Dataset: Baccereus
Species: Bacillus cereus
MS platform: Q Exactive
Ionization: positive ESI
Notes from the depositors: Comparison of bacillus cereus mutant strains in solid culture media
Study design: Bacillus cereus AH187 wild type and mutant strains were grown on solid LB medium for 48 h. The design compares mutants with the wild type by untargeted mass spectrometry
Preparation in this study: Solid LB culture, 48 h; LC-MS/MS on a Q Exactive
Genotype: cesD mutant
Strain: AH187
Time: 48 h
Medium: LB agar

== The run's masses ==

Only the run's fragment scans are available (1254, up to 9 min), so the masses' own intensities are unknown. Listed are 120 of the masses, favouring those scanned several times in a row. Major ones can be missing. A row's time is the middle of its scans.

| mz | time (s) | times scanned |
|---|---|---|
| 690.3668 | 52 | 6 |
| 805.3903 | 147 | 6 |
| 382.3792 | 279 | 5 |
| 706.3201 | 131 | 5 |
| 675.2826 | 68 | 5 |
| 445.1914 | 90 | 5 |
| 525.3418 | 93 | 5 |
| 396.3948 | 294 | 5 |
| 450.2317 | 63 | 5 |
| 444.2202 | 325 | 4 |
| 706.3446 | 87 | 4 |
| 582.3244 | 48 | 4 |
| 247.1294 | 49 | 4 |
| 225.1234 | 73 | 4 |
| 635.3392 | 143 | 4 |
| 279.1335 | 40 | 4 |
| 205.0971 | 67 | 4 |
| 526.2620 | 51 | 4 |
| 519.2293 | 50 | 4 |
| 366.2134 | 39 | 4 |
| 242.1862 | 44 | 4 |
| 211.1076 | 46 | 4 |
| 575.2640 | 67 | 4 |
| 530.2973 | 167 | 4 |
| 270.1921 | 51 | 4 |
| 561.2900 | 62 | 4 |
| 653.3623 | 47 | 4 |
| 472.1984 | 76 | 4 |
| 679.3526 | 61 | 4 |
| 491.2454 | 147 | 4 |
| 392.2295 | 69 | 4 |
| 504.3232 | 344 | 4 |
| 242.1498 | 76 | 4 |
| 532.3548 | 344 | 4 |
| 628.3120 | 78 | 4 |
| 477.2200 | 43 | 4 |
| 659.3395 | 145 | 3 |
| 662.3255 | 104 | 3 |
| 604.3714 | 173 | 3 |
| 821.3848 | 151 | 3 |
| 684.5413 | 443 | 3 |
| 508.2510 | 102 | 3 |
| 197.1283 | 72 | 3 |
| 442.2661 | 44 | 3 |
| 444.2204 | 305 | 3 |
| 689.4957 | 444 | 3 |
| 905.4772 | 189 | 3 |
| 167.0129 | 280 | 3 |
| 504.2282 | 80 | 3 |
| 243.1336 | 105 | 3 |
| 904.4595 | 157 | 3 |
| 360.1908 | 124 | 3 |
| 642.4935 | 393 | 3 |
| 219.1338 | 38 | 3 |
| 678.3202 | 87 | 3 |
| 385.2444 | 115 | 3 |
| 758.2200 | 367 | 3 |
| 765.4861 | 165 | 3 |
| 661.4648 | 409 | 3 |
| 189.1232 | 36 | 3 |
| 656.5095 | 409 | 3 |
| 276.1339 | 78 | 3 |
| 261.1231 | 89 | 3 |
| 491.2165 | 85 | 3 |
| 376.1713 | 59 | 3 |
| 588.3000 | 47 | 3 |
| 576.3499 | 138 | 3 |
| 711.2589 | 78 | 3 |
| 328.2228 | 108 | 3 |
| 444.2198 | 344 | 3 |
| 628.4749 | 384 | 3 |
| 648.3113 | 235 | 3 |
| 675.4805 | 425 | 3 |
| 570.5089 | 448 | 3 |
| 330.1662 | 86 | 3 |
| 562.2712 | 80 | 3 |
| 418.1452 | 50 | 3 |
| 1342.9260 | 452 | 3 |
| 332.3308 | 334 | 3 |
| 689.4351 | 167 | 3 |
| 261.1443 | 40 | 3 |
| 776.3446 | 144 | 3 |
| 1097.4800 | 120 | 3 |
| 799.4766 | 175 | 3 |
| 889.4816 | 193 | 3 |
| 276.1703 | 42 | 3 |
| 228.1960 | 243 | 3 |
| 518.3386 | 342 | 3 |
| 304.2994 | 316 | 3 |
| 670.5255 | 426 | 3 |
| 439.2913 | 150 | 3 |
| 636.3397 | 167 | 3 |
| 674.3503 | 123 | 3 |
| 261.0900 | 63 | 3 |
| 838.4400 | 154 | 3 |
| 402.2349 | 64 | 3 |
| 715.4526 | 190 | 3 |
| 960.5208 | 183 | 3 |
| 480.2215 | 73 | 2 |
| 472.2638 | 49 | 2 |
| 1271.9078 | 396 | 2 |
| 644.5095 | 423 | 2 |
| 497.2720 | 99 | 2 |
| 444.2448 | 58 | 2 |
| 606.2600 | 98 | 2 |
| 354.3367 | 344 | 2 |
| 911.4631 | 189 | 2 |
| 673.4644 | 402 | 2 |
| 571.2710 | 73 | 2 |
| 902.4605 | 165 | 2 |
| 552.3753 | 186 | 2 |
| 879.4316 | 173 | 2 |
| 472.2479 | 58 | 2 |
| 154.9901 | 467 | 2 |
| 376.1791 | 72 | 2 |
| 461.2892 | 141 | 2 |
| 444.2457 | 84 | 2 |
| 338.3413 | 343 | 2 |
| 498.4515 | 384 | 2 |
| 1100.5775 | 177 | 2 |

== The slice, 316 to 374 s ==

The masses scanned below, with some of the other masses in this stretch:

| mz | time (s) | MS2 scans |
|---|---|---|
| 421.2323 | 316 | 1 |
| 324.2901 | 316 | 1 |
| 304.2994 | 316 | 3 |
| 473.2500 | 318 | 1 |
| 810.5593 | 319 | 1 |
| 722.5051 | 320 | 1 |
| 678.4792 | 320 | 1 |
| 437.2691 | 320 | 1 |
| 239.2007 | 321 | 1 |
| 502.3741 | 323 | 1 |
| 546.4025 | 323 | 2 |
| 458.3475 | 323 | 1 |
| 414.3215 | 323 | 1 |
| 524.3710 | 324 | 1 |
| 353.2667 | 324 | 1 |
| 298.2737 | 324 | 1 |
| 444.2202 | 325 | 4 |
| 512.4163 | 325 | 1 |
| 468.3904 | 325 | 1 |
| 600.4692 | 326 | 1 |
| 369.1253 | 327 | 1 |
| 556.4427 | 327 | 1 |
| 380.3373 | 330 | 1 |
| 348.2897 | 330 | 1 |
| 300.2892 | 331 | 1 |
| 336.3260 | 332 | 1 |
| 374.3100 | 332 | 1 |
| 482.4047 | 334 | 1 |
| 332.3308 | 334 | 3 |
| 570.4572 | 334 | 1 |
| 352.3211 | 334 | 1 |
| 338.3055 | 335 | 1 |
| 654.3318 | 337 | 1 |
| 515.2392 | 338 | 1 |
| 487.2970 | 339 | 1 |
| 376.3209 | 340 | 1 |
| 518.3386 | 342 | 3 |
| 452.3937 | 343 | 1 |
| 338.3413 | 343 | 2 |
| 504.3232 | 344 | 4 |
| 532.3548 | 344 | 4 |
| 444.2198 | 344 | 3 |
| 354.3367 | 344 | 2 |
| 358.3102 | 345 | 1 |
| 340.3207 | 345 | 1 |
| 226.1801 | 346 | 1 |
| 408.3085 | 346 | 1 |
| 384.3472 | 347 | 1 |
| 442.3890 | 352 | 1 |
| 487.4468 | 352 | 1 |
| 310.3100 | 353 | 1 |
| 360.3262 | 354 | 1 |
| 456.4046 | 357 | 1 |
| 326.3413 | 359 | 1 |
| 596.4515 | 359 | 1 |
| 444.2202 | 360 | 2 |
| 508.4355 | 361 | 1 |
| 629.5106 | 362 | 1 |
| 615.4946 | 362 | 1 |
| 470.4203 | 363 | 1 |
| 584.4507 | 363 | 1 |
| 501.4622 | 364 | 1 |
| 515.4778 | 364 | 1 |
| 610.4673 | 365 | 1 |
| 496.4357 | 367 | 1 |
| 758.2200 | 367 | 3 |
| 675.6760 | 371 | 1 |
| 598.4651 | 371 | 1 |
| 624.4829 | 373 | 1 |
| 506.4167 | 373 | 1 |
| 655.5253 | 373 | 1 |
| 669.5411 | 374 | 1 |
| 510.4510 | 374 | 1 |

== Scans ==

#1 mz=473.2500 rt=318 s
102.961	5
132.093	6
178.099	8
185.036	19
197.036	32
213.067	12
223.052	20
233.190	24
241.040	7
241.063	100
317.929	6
Ranked ion formulas (unconfirmed): C20H42O10P+, score 0.25; C25H38NaO7+, score 0.23.

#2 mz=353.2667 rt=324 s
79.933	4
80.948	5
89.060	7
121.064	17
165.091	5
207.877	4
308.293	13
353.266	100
Fragments with one fitting formula: 121.064 C8H9O+, 89.060 C4H9O2+. Possible markers: 89.060 (polyethylene glycol unit).

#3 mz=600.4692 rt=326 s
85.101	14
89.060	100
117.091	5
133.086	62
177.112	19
Likely Polidocanol, CCCCCCCCCCCCOCCOCCOCCOCCOCCOCCOCCOCCOCCO or a close isomer (C30H62O10, [M+NH4]+). Likely class: Organooxygen compounds.
Annotated peaks: 85.101 = C6H13+; 89.060 = C4H9O2+; 117.091 = C6H13O2+; 133.086 = C6H13O3+; 177.112 = C8H17O4+

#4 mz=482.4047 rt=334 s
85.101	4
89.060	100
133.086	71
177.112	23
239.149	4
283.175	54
Likely formula C25H52O7 ([M+NH4]+, ion C25H56NO7+). Likely class: Organooxygen compounds.
Annotated peaks: 85.101 = C6H13+; 239.149 = C10H23O6+; 283.175 = C12H27O7+
Ranked candidates for C25H52O7 [M+NH4]+: CCCCCCCCCCCCCOCCOCCOCCOCCOCCOCCO: 0.27; CCCCCCCCCCCC(C)OCCOCCOCCOCCOCCOCCO (in silico): 0.08; other: 0.65

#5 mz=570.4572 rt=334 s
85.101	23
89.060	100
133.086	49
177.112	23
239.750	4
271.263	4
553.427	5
Likely formula C29H60O9 ([M+NH4]+, ion C29H64NO9+). Likely class: Organooxygen compounds.
Annotated peaks: 85.101 = C6H13+; 89.060 = C4H9O2+; 133.086 = C6H13O3+; 177.112 = C8H17O4+; 271.263 = C17H35O2+
Ranked candidates for C29H60O9 [M+NH4]+: CCCCCCCCCCCC(C)OCCOCCOCCOCCOCCOCCOCCOCCO: 0.26; CCCCCCCCCCCCCOCCOCCOCCOCCOCCOCCOCCOCCO: 0.14; CCCCCCCCCCC(CC)OCCOCCOCCOCCOCCOCCOCCOCCO (in silico): 0.04; CCCCCCC(CCCCCC)OCCOCCOCCOCCOCCOCCOCCOCCO (in silico): 0.03; other: 0.53

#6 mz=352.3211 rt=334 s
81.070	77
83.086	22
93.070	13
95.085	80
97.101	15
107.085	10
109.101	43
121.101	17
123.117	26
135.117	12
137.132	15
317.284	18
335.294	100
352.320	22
A weak lead: FA 22:3, C22H38O2, [M+NH4]+.
Annotated peaks: 81.070 = C6H9+; 83.086 = C6H11+; 93.070 = C7H9+; 95.085 = C7H11+; 97.101 = C7H13+; 107.085 = C8H11+; 109.101 = C8H13+; 121.101 = C9H13+; 123.117 = C9H15+; 135.117 = C10H15+; 137.132 = C10H17+; 317.284 = C22H37O+ (loss of H2O + NH3); 335.294 = C22H39O2+ (loss of NH3); 352.320 = precursor

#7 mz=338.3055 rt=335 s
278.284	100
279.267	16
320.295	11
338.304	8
Likely the lipid Cer 21:1;O2 (C21H41NO3, [M+H-H2O]+).
Annotated peaks: 278.284 = C19H36N+ (loss of C2H4O2); 279.267 = C19H35O+ (loss of C2H5NO); 320.295 = C21H38NO+ (loss of H2O); 338.304 = precursor

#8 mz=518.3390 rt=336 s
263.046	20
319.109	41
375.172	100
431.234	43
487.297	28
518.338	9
Precursor loses CH5N to 487.297. Ranked ion formulas (unconfirmed): C30H49NO4P+, score 0.40.

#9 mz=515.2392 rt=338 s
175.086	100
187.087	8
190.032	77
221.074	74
Ranked ion formulas (unconfirmed): C28H39N2O3S2+, score 0.10.

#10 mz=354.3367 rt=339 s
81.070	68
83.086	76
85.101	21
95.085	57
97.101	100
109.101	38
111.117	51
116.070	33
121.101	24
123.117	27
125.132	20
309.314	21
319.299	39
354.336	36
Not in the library, but it fragments like a known compound (NCCCCCCCCCCCCCCCC(=O)C1CCCCC1) offset by +15.9949 = +O. (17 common, 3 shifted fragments) Likely C22H43NO2, observed as [M+H]+. The scaffold is a hypothesis.
Annotated peaks: 81.070 = C6H9+; 83.086 = C6H11+; 85.101 = C6H13+; 95.085 = C7H11+; 97.101 = C7H13+; 109.101 = C8H13+; 111.117 = C8H15+; 116.070 = C5H10NO2+; 121.101 = C9H13+; 123.117 = C9H15+; 125.132 = C9H17+; 319.299 = C22H39O+ (loss of H2O + NH3); 354.336 = precursor

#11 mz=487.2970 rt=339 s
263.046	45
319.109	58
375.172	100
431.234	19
Tentatively CC(C)(C)c1cc2c(c(C(C)(C)C)c1)OP(=O)(O)Oc1c(cc(C(C)(C)C)cc1C(C)(C)C)C2 (C29H43O4P, [M+H]+). Likely class: Organic phosphoric acids and derivatives.
Annotated peaks: 263.046 = C13H12O4P+; 319.109 = C17H20O4P+; 375.172 = C21H28O4P+; 431.234 = C25H36O4P+ (loss of C4H8)
Ranked candidates for C29H43O4P [M+H]+: CC(C)(C)c1cc2c(c(C(C)(C)C)c1)OP(=O)(O)Oc1c(cc(C(C)(C)C)cc1C(C)(C)C)C2: 0.54; CC(C)(C)c1ccc2c(C(C)(C)C)c1Cc1c(C(C)(C)C)ccc(c1C(C)(C)C)OP(=O)(O)O2: 0.04; COP1(=O)Oc2c(cc(C(C)(C)C)cc2C(C)(C)C)-c2cc(C(C)(C)C)cc(C(C)(C)C)c2O1: 0.04; CC(C)(C)c1cc2c(c(C(C)(C)C)c1)Cc1c(cc(C(C)(C)C)cc1C(C)(C)C)OP(=O)(O)O2: 0.04; other: 0.34

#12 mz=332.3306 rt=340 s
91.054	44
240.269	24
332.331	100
[M]+ of C23H42N; a weak lead is Benzyl-dimethyl-tetradecylammonium, CCCCCCCCCCCCCC[N+](C)(C)Cc1ccccc1 or something close to it. Likely class: Benzene and substituted derivatives.
Annotated peaks: 91.054 = C7H7+; 240.269 = C16H34N+ (loss of C7H8); 332.331 = precursor

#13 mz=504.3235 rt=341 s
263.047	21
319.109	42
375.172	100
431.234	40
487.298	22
Elutes with scan 11, and the two masses fit one molecule, C29H43O4P, as [M+H]+ there and [M+NH4]+ here. Tentatively CC(C)(C)c1cc2c(c(C(C)(C)C)c1)OP(=O)(O)Oc1c(cc(C(C)(C)C)cc1C(C)(C)C)C2 (C29H43O4P, [M+NH4]+).
Annotated peaks: 263.047 = C13H12O4P+; 319.109 = C17H20O4P+; 375.172 = C21H28O4P+; 431.234 = C25H36O4P+ (loss of C4H11N); 487.298 = C29H44O4P+ (loss of NH3)
Ranked candidates for C29H43O4P [M+NH4]+: CC(C)(C)c1cc2c(c(C(C)(C)C)c1)OP(=O)(O)Oc1c(cc(C(C)(C)C)cc1C(C)(C)C)C2: 0.63; other: 0.37

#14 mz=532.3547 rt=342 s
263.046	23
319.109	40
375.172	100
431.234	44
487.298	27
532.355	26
Precursor loses C2H7N to 487.298. Ranked ion formulas (unconfirmed): C31H51NO4P+, score 0.44.

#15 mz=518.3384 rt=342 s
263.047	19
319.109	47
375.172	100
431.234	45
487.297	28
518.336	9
Precursor loses CH5N to 487.297. Ranked ion formulas (unconfirmed): C30H49NO4P+, score 0.21.

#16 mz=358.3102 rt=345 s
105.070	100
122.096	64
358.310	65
Likely formula C24H39NO ([M+H]+, ion C24H40NO+).
Annotated peaks: 105.070 = C8H9+; 122.096 = C8H12N+; 358.310 = precursor

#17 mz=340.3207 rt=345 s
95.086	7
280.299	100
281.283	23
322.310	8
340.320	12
Likely formula C21H41NO2 ([M+H]+, ion C21H42NO2+).
Annotated peaks: 95.086 = C7H11+; 280.299 = C19H38N+ (loss of C2H4O2); 281.283 = C19H37O+ (loss of C2H5NO); 322.310 = C21H40NO+ (loss of H2O); 340.320 = precursor

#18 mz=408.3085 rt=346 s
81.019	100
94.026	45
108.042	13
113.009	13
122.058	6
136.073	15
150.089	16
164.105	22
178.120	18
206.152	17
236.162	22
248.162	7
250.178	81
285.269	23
The ion is C22H43NNaO4+. This ion alone may not settle the call.
Annotated peaks: 94.026 = C3H5NNaO+; 108.042 = C4H7NNaO+; 122.058 = C5H9NNaO+; 136.073 = C6H11NNaO+; 150.089 = C7H13NNaO+; 164.105 = C8H15NNaO+; 178.120 = C9H17NNaO+; 206.152 = C11H21NNaO+; 236.162 = C12H23NNaO2+; 248.162 = C13H23NNaO2+; 250.178 = C13H25NNaO2+

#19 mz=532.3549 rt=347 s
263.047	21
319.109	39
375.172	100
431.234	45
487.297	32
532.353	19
Precursor loses C2H7N to 487.297. Ranked ion formulas (unconfirmed): C31H51NO4P+, score 0.39.

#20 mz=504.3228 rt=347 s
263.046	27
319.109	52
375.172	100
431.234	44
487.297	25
Elutes with scan 11, and together they fit one molecule, C29H43O4P, as [M+H]+ there and [M+NH4]+ here. Tentatively CC(C)(C)c1cc2c(c(C(C)(C)C)c1)OP(=O)(O)Oc1c(cc(C(C)(C)C)cc1C(C)(C)C)C2 (C29H43O4P, [M+NH4]+).
Annotated peaks: 263.046 = C13H12O4P+; 319.109 = C17H20O4P+; 375.172 = C21H28O4P+; 431.234 = C25H36O4P+ (loss of C4H11N); 487.297 = C29H44O4P+ (loss of NH3)
Ranked candidates for C29H43O4P [M+NH4]+: CC(C)(C)c1cc2c(c(C(C)(C)C)c1)OP(=O)(O)Oc1c(cc(C(C)(C)C)cc1C(C)(C)C)C2: 0.63; other: 0.37

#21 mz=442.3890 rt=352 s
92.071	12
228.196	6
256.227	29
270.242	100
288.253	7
Likely formula C26H51NO4 ([M+H]+, ion C26H52NO4+). Likely class: Fatty Acyls.
Annotated peaks: 92.071 = C3H10NO2+; 228.196 = C13H26NO2+; 256.227 = C15H30NO2+; 270.242 = C16H32NO2+; 288.253 = C16H34NO3+

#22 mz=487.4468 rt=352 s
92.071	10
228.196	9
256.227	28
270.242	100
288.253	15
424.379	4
Ion formula probably C28H59N2O4+.
Annotated peaks: 92.071 = C3H10NO2+; 228.196 = C13H26NO2+; 256.227 = C15H30NO2+; 270.242 = C16H32NO2+; 288.253 = C16H34NO3+; 424.379 = C26H50NO3+

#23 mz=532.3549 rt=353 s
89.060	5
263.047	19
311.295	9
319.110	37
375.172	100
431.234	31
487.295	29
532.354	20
Precursor loses C2H7N to 487.295. Ranked ion formulas (unconfirmed): C31H51NO4P+, score 0.34.

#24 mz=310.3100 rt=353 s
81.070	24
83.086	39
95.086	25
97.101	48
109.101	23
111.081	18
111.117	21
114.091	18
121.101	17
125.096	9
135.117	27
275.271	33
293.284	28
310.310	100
Likely formula C20H39NO ([M+H]+, ion C20H40NO+).
Annotated peaks: 81.070 = C6H9+; 83.086 = C6H11+; 95.086 = C7H11+; 97.101 = C7H13+; 109.101 = C8H13+; 111.081 = C7H11O+; 111.117 = C8H15+; 114.091 = C6H12NO+; 121.101 = C9H13+; 125.096 = C8H13O+; 135.117 = C10H15+; 293.284 = C20H37O+ (loss of NH3); 310.310 = precursor

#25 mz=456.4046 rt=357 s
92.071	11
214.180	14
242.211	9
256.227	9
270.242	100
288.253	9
The ion is C27H54NO4+.
Annotated peaks: 92.071 = C3H10NO2+; 214.180 = C12H24NO2+; 242.211 = C14H28NO2+; 256.227 = C15H30NO2+; 270.242 = C16H32NO2+; 288.253 = C16H34NO3+

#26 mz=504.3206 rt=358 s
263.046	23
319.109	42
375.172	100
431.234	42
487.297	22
This mass peaks at the same time as that of scan 11, and together they fit one molecule, C29H43O4P, as [M+H]+ there and [M+NH4]+ here. Tentatively CC(C)(C)c1cc2c(c(C(C)(C)C)c1)OP(=O)(O)Oc1c(cc(C(C)(C)C)cc1C(C)(C)C)C2 (C29H43O4P, [M+NH4]+).
Annotated peaks: 263.046 = C13H12O4P+; 319.109 = C17H20O4P+; 375.172 = C21H28O4P+; 431.234 = C25H36O4P+ (loss of C4H11N); 487.297 = C29H44O4P+ (loss of NH3)
Ranked candidates for C29H43O4P [M+NH4]+: CC(C)(C)c1cc2c(c(C(C)(C)C)c1)OP(=O)(O)Oc1c(cc(C(C)(C)C)cc1C(C)(C)C)C2: 0.63; other: 0.37

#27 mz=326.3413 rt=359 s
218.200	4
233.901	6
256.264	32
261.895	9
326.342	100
Likely formula C21H43NO ([M+H]+, ion C21H44NO+).
Annotated peaks: 256.264 = C16H34NO+ (loss of C5H10); 326.342 = precursor

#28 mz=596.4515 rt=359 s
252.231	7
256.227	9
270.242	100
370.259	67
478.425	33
Formula only (level 4): ion C34H62NO7+; adduct uncertain.
Annotated peaks: 252.231 = C16H30NO+; 256.227 = C15H30NO2+; 270.242 = C16H32NO2+; 370.259 = C20H36NO5+; 478.425 = C30H56NO3+

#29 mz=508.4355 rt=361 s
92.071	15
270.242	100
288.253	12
Precursor ion composition C31H58NO4+; no structure assigned.
Annotated peaks: 92.071 = C3H10NO2+; 270.242 = C16H32NO2+; 288.253 = C16H34NO3+

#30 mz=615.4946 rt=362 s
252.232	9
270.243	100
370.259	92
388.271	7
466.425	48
Ranked ion formulas (unconfirmed): C34H67N2O7+, score 0.78. Under C34H67N2O7+: assigned ions: 466.425 C29H56NO3+, 388.271 C20H38NO6+, 370.259 C20H36NO5+, 270.243 C16H32NO2+, 252.232 C16H30NO+.

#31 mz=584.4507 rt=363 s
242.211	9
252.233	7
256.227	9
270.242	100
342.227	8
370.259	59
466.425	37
Ion formula probably C33H62NO7+.
Annotated peaks: 242.211 = C14H28NO2+; 252.233 = C16H30NO+; 256.227 = C15H30NO2+; 270.242 = C16H32NO2+; 342.227 = C18H32NO5+; 370.259 = C20H36NO5+; 466.425 = C29H56NO3+
Ranked candidates for C33H61NO7 [M+H]+: CCCCCCCCCCCCOC(=O)CCC(NC(=O)CCC(=O)O)C(=O)OCCCCCCCCCCCC: 0.14; other: 0.86

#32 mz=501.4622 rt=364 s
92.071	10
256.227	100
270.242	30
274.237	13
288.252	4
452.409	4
Ion formula probably C29H61N2O4+.
Annotated peaks: 92.071 = C3H10NO2+; 256.227 = C15H30NO2+; 270.242 = C16H32NO2+; 274.237 = C15H32NO3+; 288.252 = C16H34NO3+; 452.409 = C28H54NO3+

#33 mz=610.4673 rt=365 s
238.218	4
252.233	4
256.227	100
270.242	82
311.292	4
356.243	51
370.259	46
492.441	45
Ranked ion formulas (unconfirmed): C35H64NO7+, score 0.89. Under C35H64NO7+: assigned ions: 492.441 C31H58NO3+, 370.259 C20H36NO5+, 356.243 C19H34NO5+, 270.242 C16H32NO2+, 256.227 C15H30NO2+, 252.233 C16H30NO+.

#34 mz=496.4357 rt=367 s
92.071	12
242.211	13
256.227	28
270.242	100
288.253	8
Best formula C30H57NO4 as [M+H]+; not identified further.
Annotated peaks: 92.071 = C3H10NO2+; 242.211 = C14H28NO2+; 256.227 = C15H30NO2+; 270.242 = C16H32NO2+; 288.253 = C16H34NO3+

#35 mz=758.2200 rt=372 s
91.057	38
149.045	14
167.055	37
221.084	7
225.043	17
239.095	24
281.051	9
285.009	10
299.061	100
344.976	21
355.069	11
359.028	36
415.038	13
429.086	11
Reads as siloxane background ion.

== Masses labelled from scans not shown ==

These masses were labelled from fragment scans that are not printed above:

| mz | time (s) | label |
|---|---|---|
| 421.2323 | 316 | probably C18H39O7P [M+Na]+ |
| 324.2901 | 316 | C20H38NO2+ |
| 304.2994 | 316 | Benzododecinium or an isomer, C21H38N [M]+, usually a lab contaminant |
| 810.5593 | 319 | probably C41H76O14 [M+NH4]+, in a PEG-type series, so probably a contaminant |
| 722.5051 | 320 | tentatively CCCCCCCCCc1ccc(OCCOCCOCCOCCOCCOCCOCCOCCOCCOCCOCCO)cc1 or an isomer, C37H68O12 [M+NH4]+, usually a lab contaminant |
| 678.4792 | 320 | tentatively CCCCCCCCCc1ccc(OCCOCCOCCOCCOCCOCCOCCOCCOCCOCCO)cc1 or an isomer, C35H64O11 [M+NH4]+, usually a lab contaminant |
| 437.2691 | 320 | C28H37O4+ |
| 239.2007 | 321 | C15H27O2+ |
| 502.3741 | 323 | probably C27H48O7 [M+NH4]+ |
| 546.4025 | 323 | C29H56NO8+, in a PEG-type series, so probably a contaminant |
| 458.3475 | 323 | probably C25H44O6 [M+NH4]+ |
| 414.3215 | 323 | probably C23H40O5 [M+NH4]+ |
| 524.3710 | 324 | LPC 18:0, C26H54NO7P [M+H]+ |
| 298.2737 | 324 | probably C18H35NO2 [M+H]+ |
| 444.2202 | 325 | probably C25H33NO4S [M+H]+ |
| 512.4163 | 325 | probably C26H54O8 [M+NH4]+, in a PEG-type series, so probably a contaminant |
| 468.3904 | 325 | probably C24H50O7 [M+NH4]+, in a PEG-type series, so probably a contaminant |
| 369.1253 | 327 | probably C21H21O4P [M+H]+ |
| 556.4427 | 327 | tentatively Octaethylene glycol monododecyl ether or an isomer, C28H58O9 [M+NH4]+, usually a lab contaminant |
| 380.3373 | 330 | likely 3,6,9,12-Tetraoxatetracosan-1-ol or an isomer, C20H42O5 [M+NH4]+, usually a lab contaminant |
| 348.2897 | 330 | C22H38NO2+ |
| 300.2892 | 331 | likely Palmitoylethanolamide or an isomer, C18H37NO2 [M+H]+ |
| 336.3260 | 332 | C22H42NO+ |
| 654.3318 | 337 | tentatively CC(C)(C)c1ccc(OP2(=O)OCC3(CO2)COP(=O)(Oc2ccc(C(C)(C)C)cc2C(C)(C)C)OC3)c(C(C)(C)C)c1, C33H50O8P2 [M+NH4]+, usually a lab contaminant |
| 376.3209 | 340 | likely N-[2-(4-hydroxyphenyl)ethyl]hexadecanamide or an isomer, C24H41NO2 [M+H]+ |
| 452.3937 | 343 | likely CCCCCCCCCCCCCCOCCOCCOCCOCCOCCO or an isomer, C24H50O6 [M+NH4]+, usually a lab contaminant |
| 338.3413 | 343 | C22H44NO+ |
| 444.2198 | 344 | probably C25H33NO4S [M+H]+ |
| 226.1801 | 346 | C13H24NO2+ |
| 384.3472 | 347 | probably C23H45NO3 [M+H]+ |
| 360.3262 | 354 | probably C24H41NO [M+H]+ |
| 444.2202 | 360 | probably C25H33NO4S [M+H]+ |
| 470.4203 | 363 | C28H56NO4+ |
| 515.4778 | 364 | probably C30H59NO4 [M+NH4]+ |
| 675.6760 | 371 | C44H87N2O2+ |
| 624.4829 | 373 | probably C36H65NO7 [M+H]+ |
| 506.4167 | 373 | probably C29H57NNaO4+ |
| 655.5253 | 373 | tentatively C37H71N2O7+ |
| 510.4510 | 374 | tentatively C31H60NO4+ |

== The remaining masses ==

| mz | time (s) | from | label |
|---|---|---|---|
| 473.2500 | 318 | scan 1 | unknown |
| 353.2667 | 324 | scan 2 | unknown |
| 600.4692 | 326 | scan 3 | likely Polidocanol or an isomer, C30H62O10 [M+NH4]+, usually a lab contaminant |
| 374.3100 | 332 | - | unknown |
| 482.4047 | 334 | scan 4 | probably C25H52O7 [M+NH4]+ |
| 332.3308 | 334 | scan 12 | tentatively Benzyl-dimethyl-tetradecylammonium or an isomer, C23H42N [M]+, usually a lab contaminant |
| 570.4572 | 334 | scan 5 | probably C29H60O9 [M+NH4]+ |
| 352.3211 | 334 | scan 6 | tentatively FA 22:3, C22H38O2 [M+NH4]+ |
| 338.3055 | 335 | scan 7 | likely Cer 21:1;O2, C21H41NO3 [M+H-H2O]+ |
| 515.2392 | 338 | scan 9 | unknown |
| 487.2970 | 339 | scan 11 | tentatively CC(C)(C)c1cc2c(c(C(C)(C)C)c1)OP(=O)(O)Oc1c(cc(C(C)(C)C)cc1C(C)(C)C)C2, C29H43O4P [M+H]+, usually a lab contaminant |
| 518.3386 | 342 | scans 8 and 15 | unknown |
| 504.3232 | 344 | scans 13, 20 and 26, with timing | probably [M+NH4]+ of the molecule that gives 487.2970 (C29H43O4P), usually a lab contaminant |
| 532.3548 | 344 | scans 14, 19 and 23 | unknown |
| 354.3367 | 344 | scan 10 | probably C22H43NO2 [M+H]+ |
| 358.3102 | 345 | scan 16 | probably C24H39NO [M+H]+ |
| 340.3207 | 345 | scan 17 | probably C21H41NO2 [M+H]+ |
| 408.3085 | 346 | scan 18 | probably C22H43NNaO4+ |
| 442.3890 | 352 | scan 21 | probably C26H51NO4 [M+H]+ |
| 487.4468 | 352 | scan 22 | tentatively C28H59N2O4+ |
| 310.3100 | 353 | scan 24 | probably C20H39NO [M+H]+ |
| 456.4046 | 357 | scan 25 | C27H54NO4+ |
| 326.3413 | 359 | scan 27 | probably C21H43NO [M+H]+ |
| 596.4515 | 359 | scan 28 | C34H62NO7+ |
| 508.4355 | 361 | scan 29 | C31H58NO4+ |
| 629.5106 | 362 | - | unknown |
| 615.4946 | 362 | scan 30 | unknown |
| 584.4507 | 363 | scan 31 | tentatively C33H62NO7+ |
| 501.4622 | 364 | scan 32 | tentatively C29H61N2O4+ |
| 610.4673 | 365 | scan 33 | unknown |
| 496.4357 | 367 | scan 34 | probably C30H57NO4 [M+H]+ |
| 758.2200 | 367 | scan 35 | probably a siloxane background ion |
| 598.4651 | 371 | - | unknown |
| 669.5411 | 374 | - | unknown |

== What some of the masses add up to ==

- At 339 s, 2 masses probably come from one molecule, tentatively CC(C)(C)c1cc2c(c(C(C)(C)C)c1)OP(=O)(O)Oc1c(cc(C(C)(C)C)cc1C(C)(C)C)C2 (C29H43O4P), usually a lab contaminant: 487.2970 [M+H]+ and 504.3232 [M+NH4]+.